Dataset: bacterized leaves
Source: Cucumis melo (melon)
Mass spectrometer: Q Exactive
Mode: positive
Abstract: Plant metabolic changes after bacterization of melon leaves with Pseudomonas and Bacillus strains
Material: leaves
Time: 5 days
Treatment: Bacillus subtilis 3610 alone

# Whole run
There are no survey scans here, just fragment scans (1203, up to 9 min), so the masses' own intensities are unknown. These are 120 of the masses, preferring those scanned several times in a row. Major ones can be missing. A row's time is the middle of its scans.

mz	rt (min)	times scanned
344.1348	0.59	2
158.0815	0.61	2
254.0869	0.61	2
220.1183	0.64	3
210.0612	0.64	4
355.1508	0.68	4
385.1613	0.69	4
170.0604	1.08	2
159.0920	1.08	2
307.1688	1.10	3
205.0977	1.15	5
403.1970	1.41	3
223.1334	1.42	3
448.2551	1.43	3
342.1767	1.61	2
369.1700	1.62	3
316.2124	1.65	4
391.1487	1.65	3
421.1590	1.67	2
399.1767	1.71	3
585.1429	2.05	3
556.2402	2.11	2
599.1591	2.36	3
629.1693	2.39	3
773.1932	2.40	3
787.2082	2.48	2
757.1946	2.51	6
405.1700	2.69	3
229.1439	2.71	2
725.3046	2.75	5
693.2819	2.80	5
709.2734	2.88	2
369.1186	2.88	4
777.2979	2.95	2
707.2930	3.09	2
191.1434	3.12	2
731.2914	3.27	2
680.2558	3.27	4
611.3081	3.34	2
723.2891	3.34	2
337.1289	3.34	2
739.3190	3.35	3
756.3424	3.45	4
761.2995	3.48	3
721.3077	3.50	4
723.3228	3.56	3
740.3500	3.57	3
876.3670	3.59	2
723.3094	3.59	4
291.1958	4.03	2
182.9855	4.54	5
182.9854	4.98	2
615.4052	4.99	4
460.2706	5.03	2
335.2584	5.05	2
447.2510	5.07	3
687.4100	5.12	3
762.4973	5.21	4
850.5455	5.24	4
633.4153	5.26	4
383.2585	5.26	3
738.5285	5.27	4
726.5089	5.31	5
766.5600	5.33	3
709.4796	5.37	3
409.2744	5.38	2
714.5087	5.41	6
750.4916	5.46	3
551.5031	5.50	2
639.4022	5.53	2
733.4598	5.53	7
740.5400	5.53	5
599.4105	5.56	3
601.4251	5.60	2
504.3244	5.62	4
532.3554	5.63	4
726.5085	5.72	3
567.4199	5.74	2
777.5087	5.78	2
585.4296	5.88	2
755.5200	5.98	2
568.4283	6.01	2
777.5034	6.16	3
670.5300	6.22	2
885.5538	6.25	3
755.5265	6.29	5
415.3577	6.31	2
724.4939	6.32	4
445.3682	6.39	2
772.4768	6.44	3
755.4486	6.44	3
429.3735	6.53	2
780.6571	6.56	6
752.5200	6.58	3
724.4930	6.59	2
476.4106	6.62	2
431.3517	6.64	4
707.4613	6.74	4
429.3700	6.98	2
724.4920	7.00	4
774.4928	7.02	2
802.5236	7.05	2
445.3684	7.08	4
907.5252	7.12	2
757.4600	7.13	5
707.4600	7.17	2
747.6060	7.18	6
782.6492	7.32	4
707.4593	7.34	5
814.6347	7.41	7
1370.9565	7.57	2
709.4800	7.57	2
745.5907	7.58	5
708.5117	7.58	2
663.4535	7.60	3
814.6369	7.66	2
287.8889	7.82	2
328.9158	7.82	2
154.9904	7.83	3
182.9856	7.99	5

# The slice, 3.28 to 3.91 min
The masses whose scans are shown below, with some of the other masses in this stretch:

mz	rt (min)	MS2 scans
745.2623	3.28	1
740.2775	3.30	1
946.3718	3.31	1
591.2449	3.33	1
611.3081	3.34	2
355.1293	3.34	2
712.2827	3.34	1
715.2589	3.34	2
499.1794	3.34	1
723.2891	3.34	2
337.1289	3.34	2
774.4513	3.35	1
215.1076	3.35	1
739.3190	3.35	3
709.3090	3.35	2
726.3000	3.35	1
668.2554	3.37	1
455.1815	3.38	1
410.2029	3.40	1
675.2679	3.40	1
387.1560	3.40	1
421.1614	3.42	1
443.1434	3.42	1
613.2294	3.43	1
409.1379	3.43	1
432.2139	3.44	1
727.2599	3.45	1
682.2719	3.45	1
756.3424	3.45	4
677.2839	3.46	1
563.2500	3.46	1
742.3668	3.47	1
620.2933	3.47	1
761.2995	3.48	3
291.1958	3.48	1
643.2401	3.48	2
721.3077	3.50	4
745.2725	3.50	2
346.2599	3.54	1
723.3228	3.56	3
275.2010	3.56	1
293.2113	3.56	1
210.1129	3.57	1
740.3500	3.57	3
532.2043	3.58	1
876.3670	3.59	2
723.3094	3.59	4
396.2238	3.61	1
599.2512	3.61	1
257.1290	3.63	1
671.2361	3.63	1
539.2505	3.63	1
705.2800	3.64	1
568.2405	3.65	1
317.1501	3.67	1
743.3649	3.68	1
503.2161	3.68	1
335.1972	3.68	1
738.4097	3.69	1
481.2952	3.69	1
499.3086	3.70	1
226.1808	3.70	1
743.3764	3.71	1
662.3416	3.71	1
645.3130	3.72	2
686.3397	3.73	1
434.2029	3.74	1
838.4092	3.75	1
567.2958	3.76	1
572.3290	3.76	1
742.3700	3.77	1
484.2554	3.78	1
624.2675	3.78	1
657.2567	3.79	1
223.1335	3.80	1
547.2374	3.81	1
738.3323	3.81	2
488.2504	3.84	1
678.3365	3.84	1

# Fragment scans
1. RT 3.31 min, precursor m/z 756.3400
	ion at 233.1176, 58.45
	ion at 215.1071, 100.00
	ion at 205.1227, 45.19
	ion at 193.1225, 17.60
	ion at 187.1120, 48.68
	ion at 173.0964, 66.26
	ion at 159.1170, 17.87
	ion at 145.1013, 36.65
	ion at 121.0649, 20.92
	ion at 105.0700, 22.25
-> Ion formula probably C36H54NO16+. Estimated probability 0.57.
Peaks: 233.1176 C14H17O3+; 215.1071 C14H15O2+; 205.1227 C13H17O2+; 193.1225 C12H17O2+; 187.1120 C13H15O+; 173.0964 C12H13O+; 159.1170 C12H15+; 145.1013 C11H13+; 121.0649 C8H9O+; 105.0700 C8H9+

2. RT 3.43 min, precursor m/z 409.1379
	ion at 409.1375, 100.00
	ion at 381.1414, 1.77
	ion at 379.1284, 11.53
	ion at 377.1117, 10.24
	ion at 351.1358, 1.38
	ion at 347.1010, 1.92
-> C20H22N2NaO6+; most likely C20H22N2O6 as [M+Na]+. No structure assigned. Estimated probability 0.96.
Peaks: 409.1375 precursor; 381.1414 C19H22N2NaO5+ (CO lost); 379.1284 C19H20N2NaO5+ (CH2O lost); 377.1117 C19H18N2NaO5+ (CH4O lost); 347.1010 C18H16N2NaO4+ (C2H6O2 lost)

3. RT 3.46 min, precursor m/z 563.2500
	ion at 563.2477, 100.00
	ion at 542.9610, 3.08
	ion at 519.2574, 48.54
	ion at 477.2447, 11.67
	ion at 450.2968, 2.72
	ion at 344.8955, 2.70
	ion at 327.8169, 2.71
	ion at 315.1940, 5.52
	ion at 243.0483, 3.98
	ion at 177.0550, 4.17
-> C27H40NaO11+; most likely C27H40O11 as [M+Na]+. No structure assigned. Estimated probability 0.89.
Peaks: 563.2477 precursor; 519.2574 C26H40NaO9+ (CO2 lost); 477.2447 C24H38NaO8+ (C3H2O3 lost); 315.1940 C18H28NaO3+; 243.0483 C8H12NaO7+; 177.0550 C10H9O3+

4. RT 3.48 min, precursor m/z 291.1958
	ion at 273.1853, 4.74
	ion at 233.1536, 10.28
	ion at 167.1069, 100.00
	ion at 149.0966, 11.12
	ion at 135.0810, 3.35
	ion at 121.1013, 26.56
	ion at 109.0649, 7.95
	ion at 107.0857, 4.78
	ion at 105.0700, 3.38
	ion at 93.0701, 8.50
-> Ion formula C18H27O3+; adduct and structure open. Estimated probability 1.00.
Peaks: 273.1853 C18H25O2+ (H2O lost); 233.1536 C15H21O2+ (C3H6O lost); 167.1069 C10H15O2+ (C8H12O lost); 149.0966 C10H13O+ (C8H14O2 lost); 121.1013 C9H13+ (C9H14O3 lost); 109.0649 C7H9O+ (C11H18O2 lost); 107.0857 C8H11+ (C10H16O3 lost); 93.0701 C7H9+ (C11H18O3 lost)

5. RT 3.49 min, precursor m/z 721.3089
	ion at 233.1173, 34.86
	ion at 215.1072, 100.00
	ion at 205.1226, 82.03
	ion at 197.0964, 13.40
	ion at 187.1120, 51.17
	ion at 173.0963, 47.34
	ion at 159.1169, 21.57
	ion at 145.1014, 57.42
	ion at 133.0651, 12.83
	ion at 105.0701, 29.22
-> Small ions: 159.1169 C12H15+, 145.1014 C11H13+, 105.0701 C8H9+. Candidate ion formulas, none certain: C36H49O15+, score 0.44. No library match.

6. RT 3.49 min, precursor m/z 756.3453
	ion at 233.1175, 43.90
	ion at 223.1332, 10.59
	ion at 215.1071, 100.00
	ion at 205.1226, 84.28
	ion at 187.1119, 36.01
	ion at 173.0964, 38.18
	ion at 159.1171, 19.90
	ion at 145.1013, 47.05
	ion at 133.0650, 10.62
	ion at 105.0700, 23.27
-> Ion formula probably C36H54NO16+. Estimated probability 0.57.
Peaks: 233.1175 C14H17O3+; 223.1332 C13H19O3+; 215.1071 C14H15O2+; 205.1226 C13H17O2+; 187.1119 C13H15O+; 173.0964 C12H13O+; 159.1171 C12H15+; 145.1013 C11H13+; 133.0650 C9H9O+; 105.0700 C8H9+

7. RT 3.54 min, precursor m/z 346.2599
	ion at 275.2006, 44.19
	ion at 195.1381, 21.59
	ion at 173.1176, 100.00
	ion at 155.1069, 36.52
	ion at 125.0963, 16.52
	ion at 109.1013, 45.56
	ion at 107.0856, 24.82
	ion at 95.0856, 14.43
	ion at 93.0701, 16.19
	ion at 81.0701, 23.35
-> C18H36NO5+; most likely C18H32O5 as [M+NH4]+. No structure assigned. Estimated probability 0.99. Class: Fatty Acyls.
Peaks: 275.2006 C18H27O2+; 173.1176 C9H17O3+ (C9H19NO2 lost); 155.1069 C9H15O2+ (C9H21NO3 lost); 125.0963 C8H13O+; 109.1013 C8H13+; 107.0856 C8H11+; 95.0856 C7H11+; 93.0701 C7H9+; 81.0701 C6H9+

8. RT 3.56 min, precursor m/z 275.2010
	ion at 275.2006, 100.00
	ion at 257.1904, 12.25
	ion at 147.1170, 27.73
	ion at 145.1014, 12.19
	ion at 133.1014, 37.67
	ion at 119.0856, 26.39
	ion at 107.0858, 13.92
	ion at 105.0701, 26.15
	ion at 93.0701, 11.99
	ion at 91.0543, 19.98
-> Ion formula C18H27O2+; adduct and structure open. Estimated probability 1.00. Class: Fatty Acyls.
Peaks: 275.2006 precursor; 257.1904 C18H25O+ (H2O lost); 147.1170 C11H15+ (C7H12O2 lost); 145.1014 C11H13+ (C7H14O2 lost); 133.1014 C10H13+ (C8H14O2 lost); 119.0856 C9H11+ (C9H16O2 lost); 107.0858 C8H11+ (C10H16O2 lost); 105.0701 C8H9+ (C10H18O2 lost); 93.0701 C7H9+ (C11H18O2 lost); 91.0543 C7H7+ (C11H20O2 lost)

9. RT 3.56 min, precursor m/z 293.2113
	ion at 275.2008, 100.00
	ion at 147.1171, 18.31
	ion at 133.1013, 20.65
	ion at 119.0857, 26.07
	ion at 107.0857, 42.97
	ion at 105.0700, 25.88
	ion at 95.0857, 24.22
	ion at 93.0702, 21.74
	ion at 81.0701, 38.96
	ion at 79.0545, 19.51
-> Elutes with scan 7, and together they fit one molecule, C18H32O5, as [M+NH4]+ there and [M+H-2H2O]+ here. So this ion is probably C18H29O3+.
Peaks: 275.2008 C18H27O2+ (H2O lost); 147.1171 C11H15+ (C7H14O3 lost); 133.1013 C10H13+ (C8H16O3 lost); 119.0857 C9H11+ (C9H18O3 lost); 107.0857 C8H11+ (C10H18O3 lost); 105.0700 C8H9+ (C10H20O3 lost); 95.0857 C7H11+ (C11H18O3 lost); 93.0702 C7H9+; 81.0701 C6H9+; 79.0545 C6H7+

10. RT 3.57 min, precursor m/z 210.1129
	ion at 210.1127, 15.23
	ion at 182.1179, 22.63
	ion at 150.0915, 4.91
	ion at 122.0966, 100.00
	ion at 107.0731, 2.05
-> C11H16NO3+; most likely C11H15NO3 as [M+H]+. No structure assigned. Estimated probability 1.00.
Structure candidates for C11H15NO3 [M+H]+, most likely first: methyl 2-(3-formyl-2,5-dimethylpyrrol-1-yl)propanoate, COC(=O)C(C)n1c(C)cc(C=O)c1C: 0.11; 2-(5-formyl-2,4-dimethyl-1H-pyrrol-3-yl)ethyl acetate, CC(=O)OCCc1c(C)[nH]c(C=O)c1C: 0.03; something else: 0.86
Peaks: 210.1127 precursor; 182.1179 C10H16NO2+ (CO lost); 150.0915 C9H12NO+ (C2H4O2 lost); 122.0966 C8H12N+ (C3H4O3 lost)

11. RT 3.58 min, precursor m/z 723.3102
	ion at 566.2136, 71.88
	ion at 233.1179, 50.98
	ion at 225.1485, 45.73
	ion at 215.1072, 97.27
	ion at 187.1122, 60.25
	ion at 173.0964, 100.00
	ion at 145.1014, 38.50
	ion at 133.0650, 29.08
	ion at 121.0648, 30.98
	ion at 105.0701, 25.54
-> Small ions: 145.1014 C11H13+, 121.0648 C8H9O+, 105.0701 C8H9+. No confident formula. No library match.

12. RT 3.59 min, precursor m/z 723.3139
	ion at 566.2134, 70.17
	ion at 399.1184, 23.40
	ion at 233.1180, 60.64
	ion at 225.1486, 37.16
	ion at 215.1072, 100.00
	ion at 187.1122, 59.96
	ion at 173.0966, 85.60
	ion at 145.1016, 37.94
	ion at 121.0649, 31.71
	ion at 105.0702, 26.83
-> Small ions: 145.1016 C11H13+, 121.0649 C8H9O+, 105.0702 C8H9+. Candidate ion formulas, none certain: C38H47N2O12+, score 0.18. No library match.

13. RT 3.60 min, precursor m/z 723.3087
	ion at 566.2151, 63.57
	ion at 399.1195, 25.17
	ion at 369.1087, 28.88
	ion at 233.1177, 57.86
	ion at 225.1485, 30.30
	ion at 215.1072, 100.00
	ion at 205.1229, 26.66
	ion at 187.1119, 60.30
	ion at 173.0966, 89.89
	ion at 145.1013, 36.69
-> Small ions: 145.1013 C11H13+. Candidate ion formulas, none certain: C33H47N4O14+, score 0.11. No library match.

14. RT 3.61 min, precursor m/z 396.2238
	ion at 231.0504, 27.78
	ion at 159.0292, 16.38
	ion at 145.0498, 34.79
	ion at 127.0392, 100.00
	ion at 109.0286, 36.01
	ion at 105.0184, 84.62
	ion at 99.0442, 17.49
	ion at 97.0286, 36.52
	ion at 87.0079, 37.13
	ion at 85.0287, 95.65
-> C17H34NO9+; most likely C17H30O9 as [M+NH4]+. No structure assigned. Estimated probability 1.00.
Structure candidates for C17H30O9 [M+NH4]+, most likely first: CCCCCCCCOC1OC(COC(=O)CC(=O)O)C(O)C(O)C1O (in silico): 0.17; something else: 0.83
Peaks: 159.0292 C6H7O5+; 145.0498 C6H9O4+; 127.0392 C6H7O3+; 109.0286 C6H5O2+; 105.0184 C3H5O4+; 99.0442 C5H7O2+; 97.0286 C5H5O2+; 87.0079 C3H3O3+; 85.0287 C4H5O2+

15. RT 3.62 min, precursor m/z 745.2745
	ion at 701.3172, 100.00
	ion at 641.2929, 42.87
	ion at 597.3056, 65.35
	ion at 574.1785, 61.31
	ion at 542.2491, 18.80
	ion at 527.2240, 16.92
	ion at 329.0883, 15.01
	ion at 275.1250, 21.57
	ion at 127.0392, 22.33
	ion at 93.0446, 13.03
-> Small ions: 127.0392 C6H7O3+, 93.0446 C5H5N2+. No confident formula. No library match.

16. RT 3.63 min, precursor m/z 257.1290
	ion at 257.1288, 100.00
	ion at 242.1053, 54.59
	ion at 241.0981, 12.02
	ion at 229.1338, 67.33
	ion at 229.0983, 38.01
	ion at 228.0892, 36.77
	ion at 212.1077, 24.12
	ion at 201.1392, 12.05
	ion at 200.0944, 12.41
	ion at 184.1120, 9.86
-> Ion formula C15H17N2O2+; adduct and structure open. Estimated probability 1.00.
Peaks: 257.1288 precursor; 242.1053 C14H14N2O2+•; 241.0981 C14H13N2O2+ (CH4 lost); 229.1338 C14H17N2O+ (CO lost); 229.0983 C13H13N2O2+ (C2H4 lost); 228.0892 C13H12N2O2+•; 212.1077 C14H14NO+ (CH3NO lost); 201.1392 C13H17N2+ (C2O2 lost); 200.0944 C12H12N2O+•; 184.1120 C13H14N+ (C2H3NO2 lost)

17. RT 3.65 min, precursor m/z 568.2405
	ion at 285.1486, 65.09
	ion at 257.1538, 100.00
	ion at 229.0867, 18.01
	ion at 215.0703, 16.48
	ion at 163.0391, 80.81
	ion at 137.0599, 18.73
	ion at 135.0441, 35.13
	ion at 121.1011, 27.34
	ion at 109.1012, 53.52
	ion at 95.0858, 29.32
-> C27H38NO12+; most likely C27H34O12 as [M+NH4]+. No structure assigned. Estimated probability 0.98.
Peaks: 285.1486 C18H21O3+; 257.1538 C17H21O2+; 229.0867 C14H13O3+; 215.0703 C13H11O3+; 163.0391 C9H7O3+; 137.0599 C8H9O2+; 135.0441 C8H7O2+; 121.1011 C9H13+; 109.1012 C8H13+; 95.0858 C7H11+

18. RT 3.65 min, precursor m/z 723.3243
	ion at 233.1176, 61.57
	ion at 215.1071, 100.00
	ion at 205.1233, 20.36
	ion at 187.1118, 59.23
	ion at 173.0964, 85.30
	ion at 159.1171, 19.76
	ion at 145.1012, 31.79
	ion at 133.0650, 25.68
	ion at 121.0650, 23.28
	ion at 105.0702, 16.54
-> Candidate ion formulas, none certain: C36H51O15+, score 0.70. Top candidate: [M+H]+ of C36H50O15. If C36H51O15+: fragment formulas: 233.1176 C14H17O3+, 215.1071 C14H15O2+, 205.1233 C13H17O2+, 187.1118 C13H15O+, 173.0964 C12H13O+, 159.1171 C12H15+, 145.1012 C11H13+, 133.0650 C9H9O+, 121.0650 C8H9O+, 105.0702 C8H9+. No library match.

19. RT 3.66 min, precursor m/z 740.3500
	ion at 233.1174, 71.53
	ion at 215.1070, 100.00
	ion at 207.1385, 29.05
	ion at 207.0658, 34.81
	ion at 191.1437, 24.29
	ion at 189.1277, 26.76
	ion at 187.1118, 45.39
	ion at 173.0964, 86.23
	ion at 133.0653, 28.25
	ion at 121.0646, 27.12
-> Ion formula probably C36H54NO15+. Estimated probability 0.64.
Peaks: 233.1174 C14H17O3+; 215.1070 C14H15O2+; 207.1385 C13H19O2+; 207.0658 C11H11O4+; 191.1437 C13H19O+; 189.1277 C13H17O+; 187.1118 C13H15O+; 173.0964 C12H13O+; 133.0653 C9H9O+; 121.0646 C8H9O+

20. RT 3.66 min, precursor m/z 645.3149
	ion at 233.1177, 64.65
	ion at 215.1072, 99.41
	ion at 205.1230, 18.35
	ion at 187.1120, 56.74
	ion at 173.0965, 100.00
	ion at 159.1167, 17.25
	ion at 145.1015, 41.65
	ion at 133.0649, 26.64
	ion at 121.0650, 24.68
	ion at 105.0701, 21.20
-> Small ions: 159.1167 C12H15+, 145.1015 C11H13+, 121.0650 C8H9O+, 105.0701 C8H9+. Candidate ion formulas, none certain: C31H49O14+, score 0.22. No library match.

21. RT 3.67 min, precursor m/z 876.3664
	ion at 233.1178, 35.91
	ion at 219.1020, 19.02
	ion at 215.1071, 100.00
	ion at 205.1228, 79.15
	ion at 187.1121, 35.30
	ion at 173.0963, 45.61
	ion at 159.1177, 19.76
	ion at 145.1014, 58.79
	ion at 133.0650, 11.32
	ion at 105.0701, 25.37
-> Small ions: 145.1014 C11H13+, 105.0701 C8H9+. No confident formula. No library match.

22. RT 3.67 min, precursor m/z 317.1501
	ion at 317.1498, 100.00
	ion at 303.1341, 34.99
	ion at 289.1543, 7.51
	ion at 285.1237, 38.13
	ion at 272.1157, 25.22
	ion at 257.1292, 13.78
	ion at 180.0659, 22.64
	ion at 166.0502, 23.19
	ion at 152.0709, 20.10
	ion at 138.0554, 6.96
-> C17H21N2O4+; most likely C17H20N2O4 as [M+H]+. No structure assigned. Estimated probability 0.73.
Peaks: 317.1498 precursor; 303.1341 C16H19N2O4+ (CH2 lost); 289.1543 C16H21N2O3+ (CO lost); 285.1237 C16H17N2O3+ (CH4O lost); 272.1157 C15H16N2O3+•; 257.1292 C15H17N2O2+ (C2H4O2 lost); 180.0659 C9H10NO3+ (C8H11NO lost); 166.0502 C8H8NO3+ (C9H13NO lost); 152.0709 C8H10NO2+ (C9H11NO2 lost); 138.0554 C7H8NO2+ (C10H13NO2 lost)

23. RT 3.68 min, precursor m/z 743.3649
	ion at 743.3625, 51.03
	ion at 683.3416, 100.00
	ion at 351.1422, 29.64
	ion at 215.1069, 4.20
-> [M+Na]+ of C38H56O13; a weak lead is Cucurbitacin B 2-O-beta-D-glucoside, CC(=O)OC(C)(C)C=CC(=O)C(C)(O)C1C(O)CC2(C)C3CC=C4C(CC(OC5OC(CO)C(O)C(O)C5O)C(=O)C4(C)C)C3(C)C(=O)CC12C or something close to it. Estimated probability 0.58. Class: Steroids and steroid derivatives.
Peaks: 743.3625 precursor; 683.3416 C36H52NaO11+ (C2H4O2 lost); 351.1422 C16H24NaO7+; 215.1069 C14H15O2+

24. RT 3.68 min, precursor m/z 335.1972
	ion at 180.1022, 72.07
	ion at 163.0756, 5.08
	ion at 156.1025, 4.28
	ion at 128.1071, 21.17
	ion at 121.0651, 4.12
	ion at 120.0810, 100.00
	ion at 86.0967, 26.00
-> [M+H]+ of C18H26N2O4; a weak lead is COC(=O)C(Cc1ccccc1)NC(=O)C(CC(C)C)NC(C)=O or something close to it. Estimated probability 0.63. Class: Carboxylic acids and derivatives.
Peaks: 180.1022 C10H14NO2+ (C8H13NO2 lost); 163.0756 C10H11O2+ (C8H16N2O2 lost); 156.1025 C8H14NO2+ (C10H13NO2 lost); 128.1071 C7H14NO+; 121.0651 C8H9O+; 120.0810 C8H10N+; 86.0967 C5H12N+

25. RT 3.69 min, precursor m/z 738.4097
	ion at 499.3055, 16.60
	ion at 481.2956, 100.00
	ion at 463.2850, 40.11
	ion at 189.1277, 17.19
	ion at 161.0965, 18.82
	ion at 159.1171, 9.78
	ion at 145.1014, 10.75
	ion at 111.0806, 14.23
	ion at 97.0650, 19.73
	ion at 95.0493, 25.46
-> Comes out with scan 23, and together they fit one molecule, C38H56O13, as [M+Na]+ there and [M+NH4]+ here. [M+NH4]+, C38H56O13, CC(=O)OC(C)(C)C=CC(=O)C(C)(O)C1C(O)CC2(C)C3CC=C4C(CC(OC5OC(CO)C(O)C(O)C5O)C(=O)C4(C)C)C3(C)C(=O)CC12C, Cucurbitacin B 2-O-beta-D-glucoside [level 2] Stereochemistry is not determined. Compound class: Lipids and lipid-like molecules > Steroids and steroid derivatives.
Peaks: 481.2956 C30H41O5+; 189.1277 C13H17O+; 161.0965 C11H13O+; 159.1171 C12H15+; 145.1014 C11H13+; 111.0806 C7H11O+; 97.0650 C6H9O+; 95.0493 C6H7O+

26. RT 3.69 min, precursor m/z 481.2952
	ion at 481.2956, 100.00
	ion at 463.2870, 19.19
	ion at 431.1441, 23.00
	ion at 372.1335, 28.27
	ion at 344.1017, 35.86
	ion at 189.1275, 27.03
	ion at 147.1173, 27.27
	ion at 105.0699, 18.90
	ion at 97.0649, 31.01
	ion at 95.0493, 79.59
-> Ion formula C30H41O5+; adduct and structure open. Estimated probability 0.98.
Peaks: 481.2956 precursor; 189.1275 C13H17O+; 147.1173 C11H15+; 105.0699 C8H9+; 97.0649 C6H9O+; 95.0493 C6H7O+

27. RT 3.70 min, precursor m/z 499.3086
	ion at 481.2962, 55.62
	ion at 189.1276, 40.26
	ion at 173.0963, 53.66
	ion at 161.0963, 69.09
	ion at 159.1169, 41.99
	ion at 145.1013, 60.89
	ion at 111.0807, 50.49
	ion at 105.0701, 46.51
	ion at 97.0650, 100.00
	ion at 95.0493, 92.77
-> Ion formula C30H43O6+; adduct and structure open. Estimated probability 1.00. Class: Steroids and steroid derivatives.
Peaks: 481.2962 C30H41O5+ (H2O lost); 189.1276 C13H17O+; 173.0963 C12H13O+; 161.0963 C11H13O+; 159.1169 C12H15+; 145.1013 C11H13+; 111.0807 C7H11O+; 105.0701 C8H9+; 97.0650 C6H9O+; 95.0493 C6H7O+

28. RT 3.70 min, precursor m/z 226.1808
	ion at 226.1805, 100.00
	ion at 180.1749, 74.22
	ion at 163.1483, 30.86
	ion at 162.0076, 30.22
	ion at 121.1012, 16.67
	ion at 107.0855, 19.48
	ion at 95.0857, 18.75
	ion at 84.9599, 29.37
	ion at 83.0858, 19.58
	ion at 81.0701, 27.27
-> Ion formula probably C13H24NO2+. Estimated probability 0.80.
Peaks: 226.1805 precursor; 180.1749 C12H22N+ (CH2O2 lost); 163.1483 C12H19+ (CH5NO2 lost); 121.1012 C9H13+ (C4H11NO2 lost); 107.0855 C8H11+ (C5H13NO2 lost); 95.0857 C7H11+ (C6H13NO2 lost); 83.0858 C6H11+ (C7H13NO2 lost); 81.0701 C6H9+ (C7H15NO2 lost)

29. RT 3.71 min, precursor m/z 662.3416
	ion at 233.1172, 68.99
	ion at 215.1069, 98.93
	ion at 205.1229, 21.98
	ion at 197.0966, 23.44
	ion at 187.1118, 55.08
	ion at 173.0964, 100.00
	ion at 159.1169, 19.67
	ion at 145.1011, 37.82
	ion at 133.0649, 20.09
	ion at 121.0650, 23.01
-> Small ions: 159.1169 C12H15+, 145.1011 C11H13+, 121.0650 C8H9O+. No confident formula. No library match.

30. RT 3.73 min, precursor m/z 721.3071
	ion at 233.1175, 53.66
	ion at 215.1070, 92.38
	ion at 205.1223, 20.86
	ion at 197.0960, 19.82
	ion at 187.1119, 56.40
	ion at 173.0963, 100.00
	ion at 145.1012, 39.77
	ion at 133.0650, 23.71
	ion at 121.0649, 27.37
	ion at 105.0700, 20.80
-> Candidate ion formulas, none certain: C36H49O15+, score 0.80. Top candidate: [M+H]+ of C36H48O15. If C36H49O15+: fragment formulas: 233.1175 C14H17O3+, 215.1070 C14H15O2+, 205.1223 C13H17O2+, 197.0960 C14H13O+, 187.1119 C13H15O+, 173.0963 C12H13O+, 145.1012 C11H13+, 133.0650 C9H9O+, 121.0649 C8H9O+, 105.0700 C8H9+. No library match.

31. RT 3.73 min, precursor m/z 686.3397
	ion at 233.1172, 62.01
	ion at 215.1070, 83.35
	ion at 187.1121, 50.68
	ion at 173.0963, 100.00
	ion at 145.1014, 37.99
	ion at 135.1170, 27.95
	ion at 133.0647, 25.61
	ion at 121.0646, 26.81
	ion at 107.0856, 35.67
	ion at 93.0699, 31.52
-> Candidate ion formulas, none certain: C33H52NO14+, score 0.69. Top candidate: [M+NH4]+ of C33H48O14. If C33H52NO14+: assigned product ions: 233.1172 C14H17O3+, 215.1070 C14H15O2+, 187.1121 C13H15O+, 173.0963 C12H13O+, 145.1014 C11H13+, 135.1170 C10H15+, 133.0647 C9H9O+, 121.0646 C8H9O+, 107.0856 C8H11+, 93.0699 C7H9+. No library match.

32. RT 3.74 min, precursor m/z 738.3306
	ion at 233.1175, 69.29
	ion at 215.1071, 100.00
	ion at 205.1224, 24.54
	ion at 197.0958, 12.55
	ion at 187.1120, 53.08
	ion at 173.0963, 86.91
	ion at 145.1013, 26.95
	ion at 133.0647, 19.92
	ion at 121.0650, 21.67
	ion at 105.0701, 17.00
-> Small ions: 145.1013 C11H13+, 121.0650 C8H9O+, 105.0701 C8H9+. Candidate ion formulas, none certain: C31H52N3O17+, score 0.18. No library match.

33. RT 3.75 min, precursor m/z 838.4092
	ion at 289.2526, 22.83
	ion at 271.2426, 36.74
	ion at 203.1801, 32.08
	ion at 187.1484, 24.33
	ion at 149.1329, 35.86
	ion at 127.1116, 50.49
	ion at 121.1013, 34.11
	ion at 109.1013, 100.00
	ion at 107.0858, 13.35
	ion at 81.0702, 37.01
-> Small ions: 149.1329 C11H17+, 127.1116 C8H15O+, 121.1013 C9H13+, 109.1013 C8H13+, 107.0858 C8H11+, 81.0702 C6H9+. No confident formula. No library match.

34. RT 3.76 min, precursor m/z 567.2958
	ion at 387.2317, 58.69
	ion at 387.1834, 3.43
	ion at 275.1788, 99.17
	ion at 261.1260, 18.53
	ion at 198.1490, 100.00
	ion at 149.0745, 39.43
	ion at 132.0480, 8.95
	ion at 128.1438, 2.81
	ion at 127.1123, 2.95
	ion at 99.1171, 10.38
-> Ion formula probably C31H44NaO8+. Another ion of the same compound would help confirm this.

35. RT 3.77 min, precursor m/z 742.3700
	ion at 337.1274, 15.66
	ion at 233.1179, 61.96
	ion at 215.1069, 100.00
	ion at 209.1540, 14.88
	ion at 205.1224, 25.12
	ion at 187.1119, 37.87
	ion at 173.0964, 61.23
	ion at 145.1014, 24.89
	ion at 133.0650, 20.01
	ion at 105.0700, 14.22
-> C36H56NO15+; most likely C36H52O15 as [M+NH4]+. No structure assigned. Estimated probability 0.76.
Peaks: 337.1274 C17H21O7+; 233.1179 C14H17O3+; 215.1069 C14H15O2+; 209.1540 C13H21O2+; 205.1224 C13H17O2+; 187.1119 C13H15O+; 173.0964 C12H13O+; 145.1014 C11H13+; 133.0650 C9H9O+; 105.0700 C8H9+

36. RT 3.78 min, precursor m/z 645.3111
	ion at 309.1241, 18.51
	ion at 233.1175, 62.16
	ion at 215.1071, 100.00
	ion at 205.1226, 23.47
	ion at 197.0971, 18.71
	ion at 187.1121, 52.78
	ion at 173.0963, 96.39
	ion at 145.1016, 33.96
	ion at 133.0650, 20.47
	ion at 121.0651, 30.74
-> Small ions: 145.1016 C11H13+, 121.0651 C8H9O+. No confident formula. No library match.

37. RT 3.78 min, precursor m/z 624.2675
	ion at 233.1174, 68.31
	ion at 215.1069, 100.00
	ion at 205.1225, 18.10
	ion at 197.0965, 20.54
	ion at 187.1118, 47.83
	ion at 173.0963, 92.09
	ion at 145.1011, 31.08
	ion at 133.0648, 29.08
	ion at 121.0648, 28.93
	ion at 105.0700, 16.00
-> Small ions: 145.1011 C11H13+, 121.0648 C8H9O+, 105.0700 C8H9+. Candidate ion formulas, none certain: C30H42NO13+, score 0.31. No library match.

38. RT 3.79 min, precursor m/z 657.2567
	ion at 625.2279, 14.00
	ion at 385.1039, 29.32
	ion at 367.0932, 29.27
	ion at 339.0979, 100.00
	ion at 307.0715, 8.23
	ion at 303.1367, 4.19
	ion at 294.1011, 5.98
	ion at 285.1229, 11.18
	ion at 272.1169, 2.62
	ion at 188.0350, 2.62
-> Ion formula probably C35H37N4O9+. Estimated probability 0.77. Class: Tetrapyrroles and derivatives.
Peaks: 625.2279 C34H33N4O8+ (CH4O lost); 385.1039 C19H17N2O7+; 367.0932 C19H15N2O6+; 339.0979 C18H15N2O5+; 307.0715 C17H11N2O4+; 285.1229 C16H17N2O3+

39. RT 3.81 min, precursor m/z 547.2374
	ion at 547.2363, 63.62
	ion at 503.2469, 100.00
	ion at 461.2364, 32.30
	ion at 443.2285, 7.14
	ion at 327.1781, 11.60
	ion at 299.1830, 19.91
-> Ion formula probably C23H40NaO13+. Estimated probability 0.59.
Peaks: 547.2363 precursor; 503.2469 C22H40NaO11+ (CO2 lost); 461.2364 C20H38NaO10+ (C3H2O3 lost); 443.2285 C22H35O9+; 327.1781 C15H28NaO6+; 299.1830 C14H28NaO5+

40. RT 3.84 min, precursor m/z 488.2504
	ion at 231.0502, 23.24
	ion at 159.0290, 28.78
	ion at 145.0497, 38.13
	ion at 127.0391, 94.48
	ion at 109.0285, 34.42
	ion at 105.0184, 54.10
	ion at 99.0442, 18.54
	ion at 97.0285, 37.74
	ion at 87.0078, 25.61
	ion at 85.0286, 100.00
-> C23H38NO10+; most likely C23H34O10 as [M+NH4]+. No structure assigned. Estimated probability 0.90.
Structure candidates for C23H34O10 [M+NH4]+, most likely first: CC(C)(C)c1cc(OC2OC(COC(=O)CC(=O)O)C(O)C(O)C2O)cc(C(C)(C)C)c1O (in silico): 0.10; something else: 0.90
Peaks: 231.0502 C9H11O7+; 159.0290 C6H7O5+; 145.0497 C6H9O4+; 127.0391 C6H7O3+; 109.0285 C6H5O2+; 105.0184 C3H5O4+; 99.0442 C5H7O2+; 97.0285 C5H5O2+; 87.0078 C3H3O3+; 85.0286 C4H5O2+

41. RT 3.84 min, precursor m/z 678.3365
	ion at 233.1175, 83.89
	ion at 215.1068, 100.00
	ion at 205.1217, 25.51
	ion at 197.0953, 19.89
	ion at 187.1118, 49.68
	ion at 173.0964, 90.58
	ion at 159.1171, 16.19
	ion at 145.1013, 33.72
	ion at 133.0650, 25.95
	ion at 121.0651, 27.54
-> Small ions: 159.1171 C12H15+, 145.1013 C11H13+, 121.0651 C8H9O+. No confident formula. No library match.

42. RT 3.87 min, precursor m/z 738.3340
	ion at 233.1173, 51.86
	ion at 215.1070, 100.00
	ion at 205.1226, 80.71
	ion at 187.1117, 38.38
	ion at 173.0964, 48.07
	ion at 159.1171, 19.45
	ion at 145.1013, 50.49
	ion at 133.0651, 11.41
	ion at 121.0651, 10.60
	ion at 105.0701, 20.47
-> Candidate ion formulas, none certain: C36H52NO15+, score 0.51. Top candidate: [M+NH4]+ of C36H48O15. If C36H52NO15+: assigned ions: 233.1173 C14H17O3+, 215.1070 C14H15O2+, 205.1226 C13H17O2+, 187.1117 C13H15O+, 173.0964 C12H13O+, 159.1171 C12H15+, 145.1013 C11H13+, 133.0651 C9H9O+, 121.0651 C8H9O+, 105.0701 C8H9+. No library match.

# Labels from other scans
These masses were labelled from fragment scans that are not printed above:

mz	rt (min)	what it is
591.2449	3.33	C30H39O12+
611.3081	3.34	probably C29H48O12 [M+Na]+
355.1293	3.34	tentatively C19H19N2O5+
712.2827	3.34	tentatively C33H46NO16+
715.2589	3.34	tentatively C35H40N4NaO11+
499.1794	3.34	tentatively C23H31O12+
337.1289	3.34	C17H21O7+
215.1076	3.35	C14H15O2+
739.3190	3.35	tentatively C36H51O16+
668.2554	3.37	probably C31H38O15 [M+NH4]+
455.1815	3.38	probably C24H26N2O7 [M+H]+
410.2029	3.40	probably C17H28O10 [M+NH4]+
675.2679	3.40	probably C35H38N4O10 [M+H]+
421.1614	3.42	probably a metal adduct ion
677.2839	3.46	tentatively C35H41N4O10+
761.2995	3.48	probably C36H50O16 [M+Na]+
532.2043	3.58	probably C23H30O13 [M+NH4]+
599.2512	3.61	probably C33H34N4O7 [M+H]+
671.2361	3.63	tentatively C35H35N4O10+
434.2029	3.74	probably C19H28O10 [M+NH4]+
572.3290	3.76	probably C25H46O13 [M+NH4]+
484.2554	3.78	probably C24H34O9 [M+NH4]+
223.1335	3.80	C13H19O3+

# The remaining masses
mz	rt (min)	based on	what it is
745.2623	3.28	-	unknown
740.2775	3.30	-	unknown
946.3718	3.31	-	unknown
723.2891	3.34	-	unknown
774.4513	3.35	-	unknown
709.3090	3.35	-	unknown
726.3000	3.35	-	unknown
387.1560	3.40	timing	probably [M+H]+ of the molecule that gives 409.1379 (C20H22N2O6)
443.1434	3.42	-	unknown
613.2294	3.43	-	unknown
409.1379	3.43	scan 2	probably C20H22N2O6 [M+Na]+
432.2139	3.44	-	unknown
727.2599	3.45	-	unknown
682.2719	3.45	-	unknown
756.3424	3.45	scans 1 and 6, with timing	probably [M+NH4]+ of the molecule that gives 761.2995 (C36H50O16)
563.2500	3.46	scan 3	probably C27H40O11 [M+Na]+
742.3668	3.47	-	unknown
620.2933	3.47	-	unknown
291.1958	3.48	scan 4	C18H27O3+
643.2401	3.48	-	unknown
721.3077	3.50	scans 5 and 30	unknown
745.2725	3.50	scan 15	unknown
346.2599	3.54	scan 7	probably C18H32O5 [M+NH4]+
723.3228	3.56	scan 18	unknown
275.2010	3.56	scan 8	C18H27O2+
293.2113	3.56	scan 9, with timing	probably [M+H-2H2O]+ of the molecule that gives 346.2599 (C18H32O5)
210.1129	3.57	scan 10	probably C11H15NO3 [M+H]+
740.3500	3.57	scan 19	tentatively C36H54NO15+
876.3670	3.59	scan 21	unknown
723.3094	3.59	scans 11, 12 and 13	unknown
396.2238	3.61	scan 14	probably C17H30O9 [M+NH4]+
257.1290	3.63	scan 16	C15H17N2O2+
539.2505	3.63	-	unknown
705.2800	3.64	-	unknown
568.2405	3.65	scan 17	probably C27H34O12 [M+NH4]+
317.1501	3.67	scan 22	probably C17H20N2O4 [M+H]+
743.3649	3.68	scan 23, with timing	probably [M+Na]+ of the molecule that gives 738.4097 (putatively Cucurbitacin B 2-O-beta-D-glucoside or an isomer)
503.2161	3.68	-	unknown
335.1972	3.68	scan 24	tentatively COC(=O)C(Cc1ccccc1)NC(=O)C(CC(C)C)NC(C)=O or an isomer, C18H26N2O4 [M+H]+
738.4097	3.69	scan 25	putatively Cucurbitacin B 2-O-beta-D-glucoside or an isomer, C38H56O13 [M+NH4]+
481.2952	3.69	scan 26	C30H41O5+
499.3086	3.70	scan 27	C30H43O6+
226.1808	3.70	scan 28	tentatively C13H24NO2+
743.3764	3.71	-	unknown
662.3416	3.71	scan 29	unknown
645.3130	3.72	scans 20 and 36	unknown
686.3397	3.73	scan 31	unknown
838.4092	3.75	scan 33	unknown
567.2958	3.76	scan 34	tentatively C31H44NaO8+
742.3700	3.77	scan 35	probably C36H52O15 [M+NH4]+
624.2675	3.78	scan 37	unknown
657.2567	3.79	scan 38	tentatively C35H37N4O9+
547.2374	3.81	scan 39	tentatively C23H40NaO13+
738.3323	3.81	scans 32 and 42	unknown
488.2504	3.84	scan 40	probably C23H34O10 [M+NH4]+
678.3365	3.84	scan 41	unknown

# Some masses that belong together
- At 3.43 min, 2 masses probably come from one molecule, C20H22N2O6: 409.1379 [M+Na]+ and 387.1560 [M+H]+.
- At 3.48 min, 2 masses probably come from one molecule, C36H50O16: 761.2995 [M+Na]+ and 756.3424 [M+NH4]+.
- At 3.54 min, 2 masses probably come from one molecule, C18H32O5: 346.2599 [M+NH4]+ and 293.2113 [M+H-2H2O]+.
- At 3.69 min, 2 masses probably come from one molecule, putatively Cucurbitacin B 2-O-beta-D-glucoside or an isomer (C38H56O13): 738.4097 [M+NH4]+ and 743.3649 [M+Na]+.